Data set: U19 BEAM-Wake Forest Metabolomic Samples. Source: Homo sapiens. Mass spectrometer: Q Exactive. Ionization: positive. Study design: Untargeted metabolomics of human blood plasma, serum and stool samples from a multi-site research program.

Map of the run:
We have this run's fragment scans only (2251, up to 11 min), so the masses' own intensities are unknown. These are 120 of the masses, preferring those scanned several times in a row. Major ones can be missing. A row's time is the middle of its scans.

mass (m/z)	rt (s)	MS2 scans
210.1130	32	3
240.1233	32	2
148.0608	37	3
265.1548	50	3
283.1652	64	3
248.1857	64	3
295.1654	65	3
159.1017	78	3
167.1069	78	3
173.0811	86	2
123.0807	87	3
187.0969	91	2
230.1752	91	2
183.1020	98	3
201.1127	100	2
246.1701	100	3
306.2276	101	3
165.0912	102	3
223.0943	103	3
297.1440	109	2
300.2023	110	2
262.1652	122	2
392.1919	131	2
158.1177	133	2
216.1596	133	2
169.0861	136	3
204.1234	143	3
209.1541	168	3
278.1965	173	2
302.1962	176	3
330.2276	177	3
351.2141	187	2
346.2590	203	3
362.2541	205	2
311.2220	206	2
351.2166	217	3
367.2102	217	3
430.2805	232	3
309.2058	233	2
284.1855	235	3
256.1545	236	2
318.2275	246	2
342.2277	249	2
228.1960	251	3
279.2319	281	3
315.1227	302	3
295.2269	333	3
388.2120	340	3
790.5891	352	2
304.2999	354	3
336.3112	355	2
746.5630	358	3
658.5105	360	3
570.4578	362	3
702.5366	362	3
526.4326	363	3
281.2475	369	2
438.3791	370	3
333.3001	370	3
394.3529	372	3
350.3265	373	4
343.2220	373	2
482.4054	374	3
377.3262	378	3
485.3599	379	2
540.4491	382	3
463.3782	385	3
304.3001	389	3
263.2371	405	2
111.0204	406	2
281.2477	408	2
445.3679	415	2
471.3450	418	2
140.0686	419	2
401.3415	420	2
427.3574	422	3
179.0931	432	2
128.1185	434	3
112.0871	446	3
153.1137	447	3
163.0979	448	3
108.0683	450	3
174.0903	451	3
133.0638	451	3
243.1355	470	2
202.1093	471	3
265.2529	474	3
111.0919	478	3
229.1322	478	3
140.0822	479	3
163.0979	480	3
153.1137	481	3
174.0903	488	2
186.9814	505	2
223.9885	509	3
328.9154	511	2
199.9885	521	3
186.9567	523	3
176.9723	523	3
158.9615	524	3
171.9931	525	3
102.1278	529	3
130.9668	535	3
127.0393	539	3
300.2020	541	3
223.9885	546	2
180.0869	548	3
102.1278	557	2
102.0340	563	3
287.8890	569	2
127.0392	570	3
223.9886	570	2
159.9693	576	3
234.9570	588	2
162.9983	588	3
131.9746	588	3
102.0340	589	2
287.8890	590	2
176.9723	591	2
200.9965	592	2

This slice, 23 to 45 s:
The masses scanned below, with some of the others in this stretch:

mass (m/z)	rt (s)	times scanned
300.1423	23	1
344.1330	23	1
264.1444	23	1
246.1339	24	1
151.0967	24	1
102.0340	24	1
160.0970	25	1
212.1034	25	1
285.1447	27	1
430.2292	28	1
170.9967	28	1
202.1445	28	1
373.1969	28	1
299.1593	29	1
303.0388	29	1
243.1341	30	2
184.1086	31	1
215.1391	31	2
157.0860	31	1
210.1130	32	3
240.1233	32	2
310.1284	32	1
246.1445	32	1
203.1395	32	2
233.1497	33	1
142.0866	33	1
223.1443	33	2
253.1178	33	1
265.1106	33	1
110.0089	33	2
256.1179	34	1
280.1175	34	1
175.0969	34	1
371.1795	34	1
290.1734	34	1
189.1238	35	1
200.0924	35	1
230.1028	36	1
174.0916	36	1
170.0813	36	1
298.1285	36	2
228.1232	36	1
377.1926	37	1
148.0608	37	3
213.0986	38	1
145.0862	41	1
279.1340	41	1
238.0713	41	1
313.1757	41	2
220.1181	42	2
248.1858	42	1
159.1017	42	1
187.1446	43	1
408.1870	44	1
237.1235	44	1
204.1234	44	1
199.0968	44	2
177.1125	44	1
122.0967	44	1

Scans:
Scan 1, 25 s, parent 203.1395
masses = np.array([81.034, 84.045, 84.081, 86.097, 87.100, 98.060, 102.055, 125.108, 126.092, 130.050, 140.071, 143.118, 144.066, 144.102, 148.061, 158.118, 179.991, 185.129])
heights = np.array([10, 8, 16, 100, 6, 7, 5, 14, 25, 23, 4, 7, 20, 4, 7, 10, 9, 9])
Ion formula C9H19N2O3+; adduct and structure open.
Annotated peaks: m/z 81.034 C5H5O+; m/z 84.045 C4H6NO+ loss of C5H13NO2; m/z 84.081 C5H10N+ loss of C4H9NO3; m/z 86.097 C5H12N+ loss of C4H7NO3; m/z 98.060 C5H8NO+ loss of C4H11NO2; m/z 102.055 C4H8NO2+ loss of C5H11NO; m/z 125.108 C7H13N2+ loss of C2H6O3; m/z 126.092 C7H12NO+ loss of C2H7NO2; m/z 130.050 C5H8NO3+ loss of C4H11N; m/z 143.118 C7H15N2O+ loss of C2H4O2; m/z 144.066 C6H10NO3+ loss of C3H9N; m/z 158.118 C8H16NO2+ loss of CH3NO; m/z 185.129 C9H17N2O2+ loss of H2O

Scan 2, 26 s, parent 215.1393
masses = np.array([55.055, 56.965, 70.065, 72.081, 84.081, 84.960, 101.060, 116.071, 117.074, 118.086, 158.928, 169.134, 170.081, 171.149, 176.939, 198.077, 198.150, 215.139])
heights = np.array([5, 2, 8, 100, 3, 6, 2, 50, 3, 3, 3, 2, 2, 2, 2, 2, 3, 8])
Putatively Valylproline (C10H18N2O3, [M+H]+): CC(C)C(N)C(=O)N1CCCC1C(=O)O. Class: Carboxylic acids and derivatives.
Annotated peaks: m/z 55.055 C4H7+ loss of C6H12N2O3; m/z 70.065 C4H8N+ pyrrolinium (proline/pyrrolidine immonium); m/z 72.081 C4H10N+ valine immonium; m/z 84.081 C5H10N+ loss of C5H9NO3; m/z 116.071 C5H10NO2+ loss of C5H9NO; m/z 118.086 C5H12NO2+ loss of C5H7NO; m/z 170.081 C8H12NO3+ loss of C2H7N; m/z 215.139 C10H19N2O3+ (precursor)

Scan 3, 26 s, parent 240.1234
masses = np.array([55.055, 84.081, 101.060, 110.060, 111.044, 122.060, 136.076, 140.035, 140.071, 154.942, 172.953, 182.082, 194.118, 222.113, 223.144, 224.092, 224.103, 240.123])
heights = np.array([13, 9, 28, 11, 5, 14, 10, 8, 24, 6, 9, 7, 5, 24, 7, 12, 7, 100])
Ion formula C12H18NO4+; adduct and structure open.
Annotated peaks: m/z 55.055 C4H7+ loss of C8H11NO4; m/z 84.081 C5H10N+ loss of C7H8O4; m/z 101.060 C5H9O2+ loss of C7H9NO2; m/z 110.060 C6H8NO+ loss of C6H10O3; m/z 111.044 C6H7O2+ loss of C6H11NO2; m/z 122.060 C7H8NO+ loss of C5H10O3; m/z 136.076 C8H10NO+ loss of C4H8O3; m/z 140.035 C6H6NO3+ loss of C6H12O; m/z 140.071 C7H10NO2+ loss of C5H8O2; m/z 182.082 C9H12NO3+ loss of C3H6O; m/z 194.118 C11H16NO2+ loss of CH2O2; m/z 222.113 C12H16NO3+ loss of H2O; m/z 224.092 C11H14NO4+ loss of CH4; m/z 240.123 C12H18NO4+ (precursor)

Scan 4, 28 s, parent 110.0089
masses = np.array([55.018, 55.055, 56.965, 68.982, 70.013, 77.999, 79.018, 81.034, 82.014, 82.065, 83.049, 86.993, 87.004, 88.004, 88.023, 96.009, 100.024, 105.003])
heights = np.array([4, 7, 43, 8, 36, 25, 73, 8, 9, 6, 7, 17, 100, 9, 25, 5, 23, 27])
Probably not a sample metabolite as such: magnesium adduct ion, MgC3H4NO2+.

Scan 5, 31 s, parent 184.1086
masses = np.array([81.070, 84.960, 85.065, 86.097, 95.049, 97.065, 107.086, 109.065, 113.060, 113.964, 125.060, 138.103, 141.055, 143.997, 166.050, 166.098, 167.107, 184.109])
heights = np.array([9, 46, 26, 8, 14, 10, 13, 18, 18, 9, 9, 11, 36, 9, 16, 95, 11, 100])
Likely formula C8H13N3O2 ([M+H]+, ion C8H14N3O2+).
Ranked candidates for C8H13N3O2 [M+H]+: 4-[(1-methylimidazol-2-yl)amino]butanoic acid, Cn1ccnc1NCCCC(=O)O 0.19; something else 0.81
Annotated peaks: m/z 81.070 C6H9+ loss of C2H5N3O2; m/z 85.065 C5H9O+ loss of C3H5N3O; m/z 86.097 C5H12N+ loss of C3H2N2O2; m/z 95.049 C6H7O+ loss of C2H7N3O; m/z 97.065 C6H9O+ loss of C2H5N3O; m/z 109.065 C7H9O+ loss of CH5N3O; m/z 113.060 C6H9O2+ loss of C2H5N3; m/z 125.060 C7H9O2+ loss of CH5N3; m/z 138.103 C7H12N3+ loss of CH2O2; m/z 166.098 C8H12N3O+ loss of H2O; m/z 184.109 C8H14N3O2+ (precursor)

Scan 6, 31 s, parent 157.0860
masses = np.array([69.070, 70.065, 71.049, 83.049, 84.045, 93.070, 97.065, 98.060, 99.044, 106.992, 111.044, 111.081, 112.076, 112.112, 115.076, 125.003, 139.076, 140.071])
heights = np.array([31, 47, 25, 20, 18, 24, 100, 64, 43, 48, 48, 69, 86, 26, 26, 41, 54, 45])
Neutral losses: H2O to 139.076, CH2O2 to 111.081, C2H6O to 111.044, C2H4O2 to 97.065. Small ions: 139.076 C8H11O2+, 115.076 C6H11O2+, 112.076 C6H10NO+, 111.081 C7H11O+, 111.044 C6H7O2+, 99.044 C5H7O2+, 98.060 C5H8NO+, 97.065 C6H9O+, 93.070 C7H9+, 84.045 C4H6NO+, 83.049 C5H7O+, 71.049 C4H7O+, 69.070 C5H9+. Commonly read as 84.045 (glutamate or glutamine fragment), though other structures fit.

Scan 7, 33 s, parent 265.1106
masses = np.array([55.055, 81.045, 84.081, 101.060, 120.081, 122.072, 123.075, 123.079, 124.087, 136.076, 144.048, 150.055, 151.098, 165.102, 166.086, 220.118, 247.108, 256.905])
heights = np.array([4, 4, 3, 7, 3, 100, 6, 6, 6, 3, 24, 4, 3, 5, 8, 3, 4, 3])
Small ions: 124.087 C6H10N3+, 122.072 C6H8N3+, 101.060 C5H9O2+.

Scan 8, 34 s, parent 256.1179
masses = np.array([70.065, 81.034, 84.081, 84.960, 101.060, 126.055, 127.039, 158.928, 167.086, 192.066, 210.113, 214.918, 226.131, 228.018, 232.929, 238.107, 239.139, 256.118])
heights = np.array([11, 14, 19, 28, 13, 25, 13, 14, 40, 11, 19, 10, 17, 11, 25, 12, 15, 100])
Likely formula C12H17NO5 ([M+H]+, ion C12H18NO5+). A better scan would help confirm this.
Annotated peaks: m/z 70.065 C4H8N+ loss of C8H10O5; m/z 81.034 C5H5O+ loss of C7H13NO4; m/z 84.081 C5H10N+ loss of C7H8O5; m/z 101.060 C5H9O2+ loss of C7H9NO3; m/z 126.055 C6H8NO2+ loss of C6H10O3; m/z 127.039 C6H7O3+ loss of C6H11NO2; m/z 192.066 C10H10NO3+; m/z 210.113 C11H16NO3+ loss of CH2O2; m/z 238.107 C12H16NO4+ loss of H2O; m/z 256.118 C12H18NO5+ (precursor)

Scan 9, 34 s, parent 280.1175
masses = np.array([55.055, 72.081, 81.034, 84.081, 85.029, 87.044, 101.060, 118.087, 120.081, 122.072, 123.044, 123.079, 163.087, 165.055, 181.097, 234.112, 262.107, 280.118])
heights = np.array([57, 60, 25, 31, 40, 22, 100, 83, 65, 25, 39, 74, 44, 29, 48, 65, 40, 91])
Ion formula C14H18NO5+; adduct and structure open.
Annotated peaks: m/z 55.055 C4H7+; m/z 72.081 C4H10N+; m/z 81.034 C5H5O+ loss of C9H13NO4; m/z 84.081 C5H10N+ loss of C9H8O5; m/z 85.029 C4H5O2+ loss of C10H13NO3; m/z 87.044 C4H7O2+ loss of C10H11NO3; m/z 101.060 C5H9O2+ loss of C9H9NO3; m/z 118.087 C5H12NO2+ loss of C9H6O3; m/z 120.081 C8H10N+ loss of C6H8O5; m/z 123.044 C7H7O2+ loss of C7H11NO3; m/z 165.055 C9H9O3+ loss of C5H9NO2; m/z 234.112 C13H16NO3+ loss of CH2O2; m/z 262.107 C14H16NO4+ loss of H2O; m/z 280.118 C14H18NO5+ (precursor)

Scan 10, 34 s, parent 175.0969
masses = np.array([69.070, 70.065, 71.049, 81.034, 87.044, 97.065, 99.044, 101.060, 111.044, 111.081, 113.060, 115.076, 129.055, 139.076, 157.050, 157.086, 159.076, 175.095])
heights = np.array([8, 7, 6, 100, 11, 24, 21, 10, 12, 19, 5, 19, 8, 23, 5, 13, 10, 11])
Likely formula C8H14O4 ([M+H]+, ion C8H15O4+).
Annotated peaks: m/z 69.070 C5H9+ loss of C3H6O4; m/z 71.049 C4H7O+ loss of C4H8O3; m/z 81.034 C5H5O+; m/z 87.044 C4H7O2+ loss of C4H8O2; m/z 97.065 C6H9O+ loss of C2H6O3; m/z 99.044 C5H7O2+ loss of C3H8O2; m/z 101.060 C5H9O2+ loss of C3H6O2; m/z 111.044 C6H7O2+; m/z 111.081 C7H11O+ loss of CH2O2 + H2O; m/z 113.060 C6H9O2+ loss of C2H6O2; m/z 115.076 C6H11O2+ loss of C2H4O2; m/z 129.055 C6H9O3+ loss of C2H6O; m/z 139.076 C8H11O2+ loss of 2 H2O; m/z 157.086 C8H13O3+ loss of H2O; m/z 175.095 C8H15O4+ (precursor)

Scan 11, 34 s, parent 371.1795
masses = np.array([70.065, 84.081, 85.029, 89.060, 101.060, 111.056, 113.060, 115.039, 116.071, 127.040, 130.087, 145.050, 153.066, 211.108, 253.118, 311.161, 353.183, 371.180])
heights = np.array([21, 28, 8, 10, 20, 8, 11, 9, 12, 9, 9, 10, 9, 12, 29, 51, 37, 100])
Likely formula C15H28N2O7 ([M+Na]+, ion C15H28N2NaO7+). Another ion of the same compound would help confirm this.
Annotated peaks: m/z 70.065 C4H8N+; m/z 84.081 C5H10N+; m/z 85.029 C4H5O2+; m/z 89.060 C4H9O2+; m/z 101.060 C5H9O2+; m/z 111.056 C5H7N2O+; m/z 113.060 C6H9O2+; m/z 115.039 C5H7O3+; m/z 116.071 C5H10NO2+; m/z 127.040 C6H7O3+; m/z 130.087 C6H12NO2+; m/z 145.050 C6H9O4+; m/z 153.066 C7H9N2O2+; m/z 211.108 C10H15N2O3+; m/z 253.118 C12H17N2O4+; m/z 311.161 C15H23N2O5+; m/z 371.180 C15H28N2NaO7+ (precursor)

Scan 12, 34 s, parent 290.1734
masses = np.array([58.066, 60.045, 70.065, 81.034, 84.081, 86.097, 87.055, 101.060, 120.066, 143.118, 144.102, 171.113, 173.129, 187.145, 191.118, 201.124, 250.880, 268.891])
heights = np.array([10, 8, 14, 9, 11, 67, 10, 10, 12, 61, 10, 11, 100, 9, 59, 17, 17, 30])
Small ions: 144.102 C7H14NO2+, 143.118 C7H15N2O+, 120.066 C4H10NO3+, 101.060 C5H9O2+, 87.055 C3H7N2O+, 86.097 C5H12N+, 84.081 C5H10N+, 81.034 C5H5O+, 70.065 C4H8N+, 60.045 C2H6NO+, 58.066 C3H8N+. Commonly read as 86.097 (leucine or isoleucine immonium), though other structures fit.

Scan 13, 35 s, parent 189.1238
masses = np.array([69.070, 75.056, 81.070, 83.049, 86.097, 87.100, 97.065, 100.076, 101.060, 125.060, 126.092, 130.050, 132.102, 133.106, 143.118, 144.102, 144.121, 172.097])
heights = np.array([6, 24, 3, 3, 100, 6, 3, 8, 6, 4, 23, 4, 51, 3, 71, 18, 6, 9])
Ion formula C8H17N2O3+; adduct and structure open. Likely class: Carboxylic acids and derivatives.
Annotated peaks: m/z 69.070 C5H9+ loss of C3H8N2O3; m/z 75.056 C2H7N2O+ loss of C6H10O2; m/z 86.097 C5H12N+ loss of C3H5NO3; m/z 100.076 C5H10NO+ loss of C3H7NO2; m/z 101.060 C5H9O2+ loss of C3H8N2O; m/z 125.060 C7H9O2+; m/z 126.092 C7H12NO+ loss of CH5NO2; m/z 130.050 C5H8NO3+ loss of C3H9N; m/z 132.102 C6H14NO2+ loss of C2H3NO; m/z 143.118 C7H15N2O+ loss of CH2O2; m/z 144.102 C7H14NO2+ loss of CH3NO; m/z 172.097 C8H14NO3+ loss of NH3

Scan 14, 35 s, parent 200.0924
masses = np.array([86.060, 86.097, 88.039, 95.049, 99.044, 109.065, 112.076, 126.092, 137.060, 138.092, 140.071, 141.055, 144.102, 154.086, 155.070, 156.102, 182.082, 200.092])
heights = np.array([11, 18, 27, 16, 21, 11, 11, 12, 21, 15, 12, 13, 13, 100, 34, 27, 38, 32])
Ion formula C9H14NO4+; adduct and structure open.
Annotated peaks: m/z 86.060 C4H8NO+ loss of C5H6O3; m/z 86.097 C5H12N+ loss of C4H2O4; m/z 88.039 C3H6NO2+ loss of C6H8O2; m/z 95.049 C6H7O+ loss of C3H7NO3; m/z 99.044 C5H7O2+ loss of C4H7NO2; m/z 109.065 C7H9O+ loss of C2H5NO3; m/z 112.076 C6H10NO+ loss of C3H4O3; m/z 126.092 C7H12NO+ loss of C2H2O3; m/z 137.060 C8H9O2+ loss of CH5NO2; m/z 138.092 C8H12NO+ loss of CH2O3; m/z 140.071 C7H10NO2+ loss of C2H4O2; m/z 141.055 C7H9O3+ loss of C2H5NO; m/z 144.102 C7H14NO2+ loss of C2O2; m/z 154.086 C8H12NO2+ loss of CH2O2; m/z 155.070 C8H11O3+ loss of CH3NO; m/z 156.102 C8H14NO2+ loss of CO2; m/z 182.082 C9H12NO3+ loss of H2O; m/z 200.092 C9H14NO4+ (precursor)

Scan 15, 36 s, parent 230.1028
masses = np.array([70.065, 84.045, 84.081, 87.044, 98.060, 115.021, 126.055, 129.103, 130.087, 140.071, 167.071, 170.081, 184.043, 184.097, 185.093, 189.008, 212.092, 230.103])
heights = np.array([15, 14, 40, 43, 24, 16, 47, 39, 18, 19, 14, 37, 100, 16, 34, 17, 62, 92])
Ion formula probably C10H16NO5+.
Annotated peaks: m/z 70.065 C4H8N+ loss of C6H8O5; m/z 84.045 C4H6NO+ loss of C6H10O4; m/z 84.081 C5H10N+ loss of C5H6O5; m/z 87.044 C4H7O2+ loss of C6H9NO3; m/z 98.060 C5H8NO+ loss of C5H8O4; m/z 126.055 C6H8NO2+ loss of C4H8O3; m/z 130.087 C6H12NO2+ loss of C4H4O3; m/z 140.071 C7H10NO2+ loss of C3H6O3; m/z 167.071 C9H11O3+ loss of CH5NO2; m/z 170.081 C8H12NO3+ loss of C2H4O2; m/z 184.097 C9H14NO3+ loss of CH2O2; m/z 212.092 C10H14NO4+ loss of H2O; m/z 230.103 C10H16NO5+ (precursor)

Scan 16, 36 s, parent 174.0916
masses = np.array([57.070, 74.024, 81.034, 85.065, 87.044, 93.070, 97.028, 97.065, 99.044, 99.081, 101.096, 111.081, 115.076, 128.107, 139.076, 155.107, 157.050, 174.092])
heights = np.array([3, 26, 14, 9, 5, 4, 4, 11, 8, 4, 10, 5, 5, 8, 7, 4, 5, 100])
Ion formula probably C11H12NO+. A better scan would help confirm this.

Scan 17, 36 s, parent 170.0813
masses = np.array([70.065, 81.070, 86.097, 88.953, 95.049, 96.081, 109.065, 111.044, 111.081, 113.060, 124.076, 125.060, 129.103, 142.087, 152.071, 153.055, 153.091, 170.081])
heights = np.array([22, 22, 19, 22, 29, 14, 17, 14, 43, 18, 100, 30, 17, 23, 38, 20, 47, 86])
Ion formula C8H12NO3+; adduct and structure open.
Annotated peaks: m/z 70.065 C4H8N+ loss of C4H4O3; m/z 81.070 C6H9+ loss of C2H3NO3; m/z 86.097 C5H12N+ loss of C3O3; m/z 95.049 C6H7O+ loss of C2H5NO2; m/z 96.081 C6H10N+ loss of C2H2O3; m/z 109.065 C7H9O+ loss of CH3NO2; m/z 111.044 C6H7O2+ loss of C2H5NO; m/z 111.081 C7H11O+ loss of CHNO2; m/z 113.060 C6H9O2+ loss of C2H3NO; m/z 124.076 C7H10NO+ loss of CH2O2; m/z 125.060 C7H9O2+ loss of CH3NO; m/z 142.087 C7H12NO2+ loss of CO; m/z 152.071 C8H10NO2+ loss of H2O; m/z 153.055 C8H9O3+ loss of NH3; m/z 170.081 C8H12NO3+ (precursor)

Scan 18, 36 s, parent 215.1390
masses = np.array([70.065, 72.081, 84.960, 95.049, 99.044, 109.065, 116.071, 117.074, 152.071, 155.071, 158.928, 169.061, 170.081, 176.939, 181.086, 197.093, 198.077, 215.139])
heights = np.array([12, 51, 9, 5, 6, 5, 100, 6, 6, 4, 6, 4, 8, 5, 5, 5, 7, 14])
Ion formula C10H19N2O3+; adduct and structure open. Likely class: Carboxylic acids and derivatives.
Annotated peaks: m/z 70.065 C4H8N+ loss of C6H11NO3; m/z 72.081 C4H10N+ loss of C6H9NO3; m/z 95.049 C6H7O+ loss of C4H12N2O2; m/z 99.044 C5H7O2+ loss of C5H12N2O; m/z 109.065 C7H9O+ loss of C3H10N2O2; m/z 116.071 C5H10NO2+ loss of C5H9NO; m/z 152.071 C8H10NO2+; m/z 170.081 C8H12NO3+ loss of C2H7N; m/z 215.139 C10H19N2O3+ (precursor)

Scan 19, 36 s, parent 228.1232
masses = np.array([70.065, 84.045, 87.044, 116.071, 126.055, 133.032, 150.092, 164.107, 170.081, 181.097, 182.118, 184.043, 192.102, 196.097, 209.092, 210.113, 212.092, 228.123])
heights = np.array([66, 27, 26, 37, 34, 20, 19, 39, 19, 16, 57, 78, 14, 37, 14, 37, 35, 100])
Likely formula C11H17NO4 ([M+H]+, ion C11H18NO4+). Likely class: Carboxylic acids and derivatives.
Annotated peaks: m/z 70.065 C4H8N+ loss of C7H10O4; m/z 84.045 C4H6NO+ loss of C7H12O3; m/z 87.044 C4H7O2+ loss of C7H11NO2; m/z 116.071 C5H10NO2+ loss of C6H8O2; m/z 126.055 C6H8NO2+ loss of C5H10O2; m/z 150.092 C9H12NO+ loss of C2H6O3; m/z 164.107 C10H14NO+ loss of CH2O2 + H2O; m/z 170.081 C8H12NO3+ loss of C3H6O; m/z 182.118 C10H16NO2+ loss of CH2O2; m/z 192.102 C11H14NO2+ loss of 2 H2O; m/z 196.097 C10H14NO3+ loss of CH4O; m/z 210.113 C11H16NO3+ loss of H2O; m/z 212.092 C10H14NO4+ loss of CH4; m/z 228.123 C11H18NO4+ (precursor)

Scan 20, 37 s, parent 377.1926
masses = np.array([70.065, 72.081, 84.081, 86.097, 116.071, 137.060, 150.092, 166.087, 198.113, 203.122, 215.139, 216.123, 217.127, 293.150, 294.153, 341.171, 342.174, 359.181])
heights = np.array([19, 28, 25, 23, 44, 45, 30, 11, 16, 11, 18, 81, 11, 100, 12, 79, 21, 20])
Likely formula C16H28N2O8 ([M+H]+, ion C16H29N2O8+). Likely class: Carboxylic acids and derivatives.
Ranked candidates for C16H28N2O8 [M+H]+: CC(C)C(NCC(=O)C(O)C(O)C(O)CO)C(=O)N1CCCC1C(=O)O (in silico) 0.09; CC(C)C(NCC1(O)OC(CO)C(O)C1O)C(=O)N1CCCC1C(=O)O (in silico) 0.05; something else 0.86
Annotated peaks: m/z 70.065 C4H8N+; m/z 72.081 C4H10N+; m/z 84.081 C5H10N+; m/z 86.097 C5H12N+; m/z 116.071 C5H10NO2+; m/z 137.060 C8H9O2+; m/z 150.092 C9H12NO+; m/z 166.087 C9H12NO2+; m/z 198.113 C10H16NO3+ loss of C6H13NO5; m/z 215.139 C10H19N2O3+ loss of C6H10O5; m/z 216.123 C10H18NO4+ loss of C6H11NO4; m/z 293.150 C15H21N2O4+; m/z 341.171 C16H25N2O6+ loss of 2 H2O; m/z 359.181 C16H27N2O7+ loss of H2O

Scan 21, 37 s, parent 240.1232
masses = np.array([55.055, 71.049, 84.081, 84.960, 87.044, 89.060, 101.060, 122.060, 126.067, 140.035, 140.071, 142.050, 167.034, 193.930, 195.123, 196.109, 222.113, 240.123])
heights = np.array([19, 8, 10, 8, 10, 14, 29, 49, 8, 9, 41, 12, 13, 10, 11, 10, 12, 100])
Likely formula C12H17NO4 ([M+H]+, ion C12H18NO4+).
Annotated peaks: m/z 55.055 C4H7+ loss of C8H11NO4; m/z 71.049 C4H7O+ loss of C8H11NO3; m/z 84.081 C5H10N+ loss of C7H8O4; m/z 87.044 C4H7O2+ loss of C8H11NO2; m/z 89.060 C4H9O2+ loss of C8H9NO2; m/z 101.060 C5H9O2+ loss of C7H9NO2; m/z 122.060 C7H8NO+ loss of C5H10O3; m/z 140.035 C6H6NO3+ loss of C6H12O; m/z 140.071 C7H10NO2+ loss of C5H8O2; m/z 142.050 C6H8NO3+ loss of C6H10O; m/z 167.034 C8H7O4+ loss of C4H11N; m/z 222.113 C12H16NO3+ loss of H2O; m/z 240.123 C12H18NO4+ (precursor)

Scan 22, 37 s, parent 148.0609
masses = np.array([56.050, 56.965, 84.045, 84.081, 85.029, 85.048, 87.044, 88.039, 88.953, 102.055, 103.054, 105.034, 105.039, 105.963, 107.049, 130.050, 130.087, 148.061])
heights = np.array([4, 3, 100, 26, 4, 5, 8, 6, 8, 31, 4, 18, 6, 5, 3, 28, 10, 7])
Best structure, with high confidence: glutamic acid, NC(CCC(=O)O)C(=O)O (C5H9NO4, [M+H]+). Likely class: Carboxylic acids and derivatives.
Ranked candidates for C5H9NO4 [M+H]+: glutamic acid, NC(CCC(=O)O)C(=O)O 0.95; something else 0.05
Annotated peaks: m/z 84.045 C4H6NO+ loss of CH2O2 + H2O; m/z 87.044 C4H7O2+ loss of CH3NO2; m/z 88.039 C3H6NO2+ loss of C2H4O2; m/z 102.055 C4H8NO2+ loss of CH2O2; m/z 130.050 C5H8NO3+ loss of H2O; m/z 148.061 C5H10NO4+ (precursor)

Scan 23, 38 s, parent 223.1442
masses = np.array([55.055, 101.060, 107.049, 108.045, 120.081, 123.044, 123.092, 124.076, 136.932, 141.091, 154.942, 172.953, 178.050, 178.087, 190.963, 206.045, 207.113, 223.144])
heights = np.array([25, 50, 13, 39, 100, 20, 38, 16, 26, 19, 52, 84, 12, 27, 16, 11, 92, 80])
Ion formula C12H19N2O2+; adduct and structure open.
Annotated peaks: m/z 55.055 C4H7+ loss of C8H12N2O2; m/z 101.060 C5H9O2+ loss of C7H10N2; m/z 107.049 C7H7O+ loss of C5H12N2O; m/z 108.045 C6H6NO+ loss of C6H13NO; m/z 120.081 C8H10N+ loss of C4H9NO2; m/z 123.044 C7H7O2+ loss of C5H12N2; m/z 123.092 C7H11N2+ loss of C5H8O2; m/z 124.076 C7H10NO+ loss of C5H9NO; m/z 141.091 C8H13O2+ loss of C4H6N2; m/z 178.087 C10H12NO2+ loss of C2H7N; m/z 207.113 C11H15N2O2+ loss of CH4; m/z 223.144 C12H19N2O2+ (precursor)

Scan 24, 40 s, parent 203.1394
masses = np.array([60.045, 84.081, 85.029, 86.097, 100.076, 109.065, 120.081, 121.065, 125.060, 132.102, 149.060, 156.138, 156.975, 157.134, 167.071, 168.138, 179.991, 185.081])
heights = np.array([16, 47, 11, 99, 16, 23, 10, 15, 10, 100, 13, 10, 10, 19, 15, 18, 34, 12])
Likely formula C9H18N2O3 ([M+H]+, ion C9H19N2O3+). Likely class: Carboxylic acids and derivatives.
Ranked candidates for C9H18N2O3 [M+H]+: Ala-Leu, CC(C)CC(NC(=O)C(C)N)C(=O)O 0.35; Ala-Ile, CCC(C)C(NC(=O)C(C)N)C(=O)O 0.18; 2-(3-aminopropanoylamino)-3-methylpentanoic acid, CCC(C)C(NC(=O)CCN)C(=O)O 0.09; something else 0.38
Annotated peaks: m/z 60.045 C2H6NO+ loss of C7H13NO2; m/z 84.081 C5H10N+ loss of C4H9NO3; m/z 85.029 C4H5O2+ loss of C5H14N2O; m/z 86.097 C5H12N+ loss of C4H7NO3; m/z 100.076 C5H10NO+ loss of C4H9NO2; m/z 109.065 C7H9O+; m/z 120.081 C8H10N+; m/z 121.065 C8H9O+; m/z 125.060 C7H9O2+; m/z 132.102 C6H14NO2+ loss of C3H5NO; m/z 157.134 C8H17N2O+ loss of CH2O2

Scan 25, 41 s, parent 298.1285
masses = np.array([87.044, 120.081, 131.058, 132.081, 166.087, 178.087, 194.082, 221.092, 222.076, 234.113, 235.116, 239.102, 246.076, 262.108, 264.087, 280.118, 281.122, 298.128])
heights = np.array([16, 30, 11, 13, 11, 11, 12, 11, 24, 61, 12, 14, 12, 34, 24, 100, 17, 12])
Ion formula C14H20NO6+; adduct and structure open. Likely class: Carboxylic acids and derivatives.
Annotated peaks: m/z 87.044 C4H7O2+; m/z 120.081 C8H10N+ loss of C6H10O6; m/z 132.081 C9H10N+ loss of C5H10O6; m/z 166.087 C9H12NO2+ loss of C5H8O4; m/z 178.087 C10H12NO2+ loss of C4H8O4; m/z 194.082 C10H12NO3+ loss of C4H8O3; m/z 222.076 C11H12NO4+ loss of C3H8O2; m/z 234.113 C13H16NO3+ loss of CH2O2 + H2O; m/z 246.076 C13H12NO4+; m/z 262.108 C14H16NO4+ loss of 2 H2O; m/z 264.087 C13H14NO5+; m/z 280.118 C14H18NO5+ loss of H2O; m/z 298.128 C14H20NO6+ (precursor)

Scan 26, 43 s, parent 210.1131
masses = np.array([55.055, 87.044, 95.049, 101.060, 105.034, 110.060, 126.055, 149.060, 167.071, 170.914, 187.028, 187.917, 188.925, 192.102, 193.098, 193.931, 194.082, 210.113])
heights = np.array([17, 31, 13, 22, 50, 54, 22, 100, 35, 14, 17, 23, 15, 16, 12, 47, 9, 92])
Comes out with scan 19, and the two masses fit one molecule, C11H17NO4, as [M+H]+ there and [M+H-H2O]+ here. The ion is then C11H16NO3+.
Annotated peaks: m/z 55.055 C4H7+ loss of C7H9NO3; m/z 87.044 C4H7O2+ loss of C7H9NO; m/z 95.049 C6H7O+ loss of C5H9NO2; m/z 101.060 C5H9O2+ loss of C6H7NO; m/z 105.034 C7H5O+ loss of C4H11NO2; m/z 110.060 C6H8NO+ loss of C5H8O2; m/z 126.055 C6H8NO2+ loss of C5H8O; m/z 149.060 C9H9O2+ loss of C2H7NO; m/z 167.071 C9H11O3+ loss of C2H5N; m/z 192.102 C11H14NO2+ loss of H2O; m/z 194.082 C10H12NO3+ loss of CH4; m/z 210.113 C11H16NO3+ (precursor)

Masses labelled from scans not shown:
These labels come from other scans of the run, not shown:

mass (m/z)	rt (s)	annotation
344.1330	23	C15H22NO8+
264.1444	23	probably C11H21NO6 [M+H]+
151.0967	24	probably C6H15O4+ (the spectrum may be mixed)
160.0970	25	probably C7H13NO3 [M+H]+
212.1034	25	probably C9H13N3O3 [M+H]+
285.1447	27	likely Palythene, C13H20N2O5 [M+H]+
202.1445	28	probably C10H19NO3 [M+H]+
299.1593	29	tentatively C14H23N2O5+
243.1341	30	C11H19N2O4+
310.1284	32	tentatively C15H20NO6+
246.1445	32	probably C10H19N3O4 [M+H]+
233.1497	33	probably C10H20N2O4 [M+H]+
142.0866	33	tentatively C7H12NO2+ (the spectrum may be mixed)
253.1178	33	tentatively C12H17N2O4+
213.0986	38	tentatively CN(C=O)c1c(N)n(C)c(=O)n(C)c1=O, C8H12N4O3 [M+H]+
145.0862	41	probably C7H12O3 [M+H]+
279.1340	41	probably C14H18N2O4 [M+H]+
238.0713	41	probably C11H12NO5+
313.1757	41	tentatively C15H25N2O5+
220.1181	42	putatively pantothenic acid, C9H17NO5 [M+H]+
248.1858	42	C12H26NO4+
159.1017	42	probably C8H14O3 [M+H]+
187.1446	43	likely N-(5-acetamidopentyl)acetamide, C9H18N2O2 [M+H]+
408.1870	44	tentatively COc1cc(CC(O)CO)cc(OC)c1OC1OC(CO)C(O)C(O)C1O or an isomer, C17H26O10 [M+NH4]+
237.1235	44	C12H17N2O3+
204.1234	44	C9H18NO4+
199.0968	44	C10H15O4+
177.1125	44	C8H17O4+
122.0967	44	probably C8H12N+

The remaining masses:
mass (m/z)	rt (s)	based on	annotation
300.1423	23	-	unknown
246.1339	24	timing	probably [M+H-H2O]+ of the molecule that gives 264.1444 (C11H21NO6)
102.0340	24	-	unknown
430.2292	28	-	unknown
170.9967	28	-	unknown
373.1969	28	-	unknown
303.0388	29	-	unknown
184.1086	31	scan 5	probably C8H13N3O2 [M+H]+
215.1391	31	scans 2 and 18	putatively Valylproline, C10H18N2O3 [M+H]+
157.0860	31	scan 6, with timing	probably [M+H-H2O]+ of the molecule that gives 175.0969 (C8H14O4)
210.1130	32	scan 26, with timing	probably [M+H-H2O]+ of the molecule that gives 228.1232 (C11H17NO4)
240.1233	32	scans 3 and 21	probably C12H17NO4 [M+H]+
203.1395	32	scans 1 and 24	probably C9H18N2O3 [M+H]+
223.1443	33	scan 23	C12H19N2O2+
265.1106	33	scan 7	unknown
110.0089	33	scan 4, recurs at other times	probably a magnesium adduct ion (perhaps background, or a peak's tail)
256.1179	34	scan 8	probably C12H17NO5 [M+H]+
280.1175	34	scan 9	C14H18NO5+
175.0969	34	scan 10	probably C8H14O4 [M+H]+
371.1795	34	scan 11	probably C15H28N2O7 [M+Na]+
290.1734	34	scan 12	unknown
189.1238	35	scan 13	C8H17N2O3+
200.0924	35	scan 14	C9H14NO4+
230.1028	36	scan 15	tentatively C10H16NO5+
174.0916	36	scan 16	tentatively C11H12NO+
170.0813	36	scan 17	C8H12NO3+
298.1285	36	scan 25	C14H20NO6+
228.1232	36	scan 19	probably C11H17NO4 [M+H]+
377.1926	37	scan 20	probably C16H28N2O8 [M+H]+
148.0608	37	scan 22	glutamic acid, C5H9NO4 [M+H]+

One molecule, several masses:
- At 23 s, 2 masses probably come from one molecule, C11H21NO6: 264.1444 [M+H]+ and 246.1339 [M+H-H2O]+.
- At 34 s, 2 masses probably come from one molecule, C8H14O4: 175.0969 [M+H]+ and 157.0860 [M+H-H2O]+.
- At 36 s, 2 masses probably come from one molecule, C11H17NO4: 228.1232 [M+H]+ and 210.1130 [M+H-H2O]+.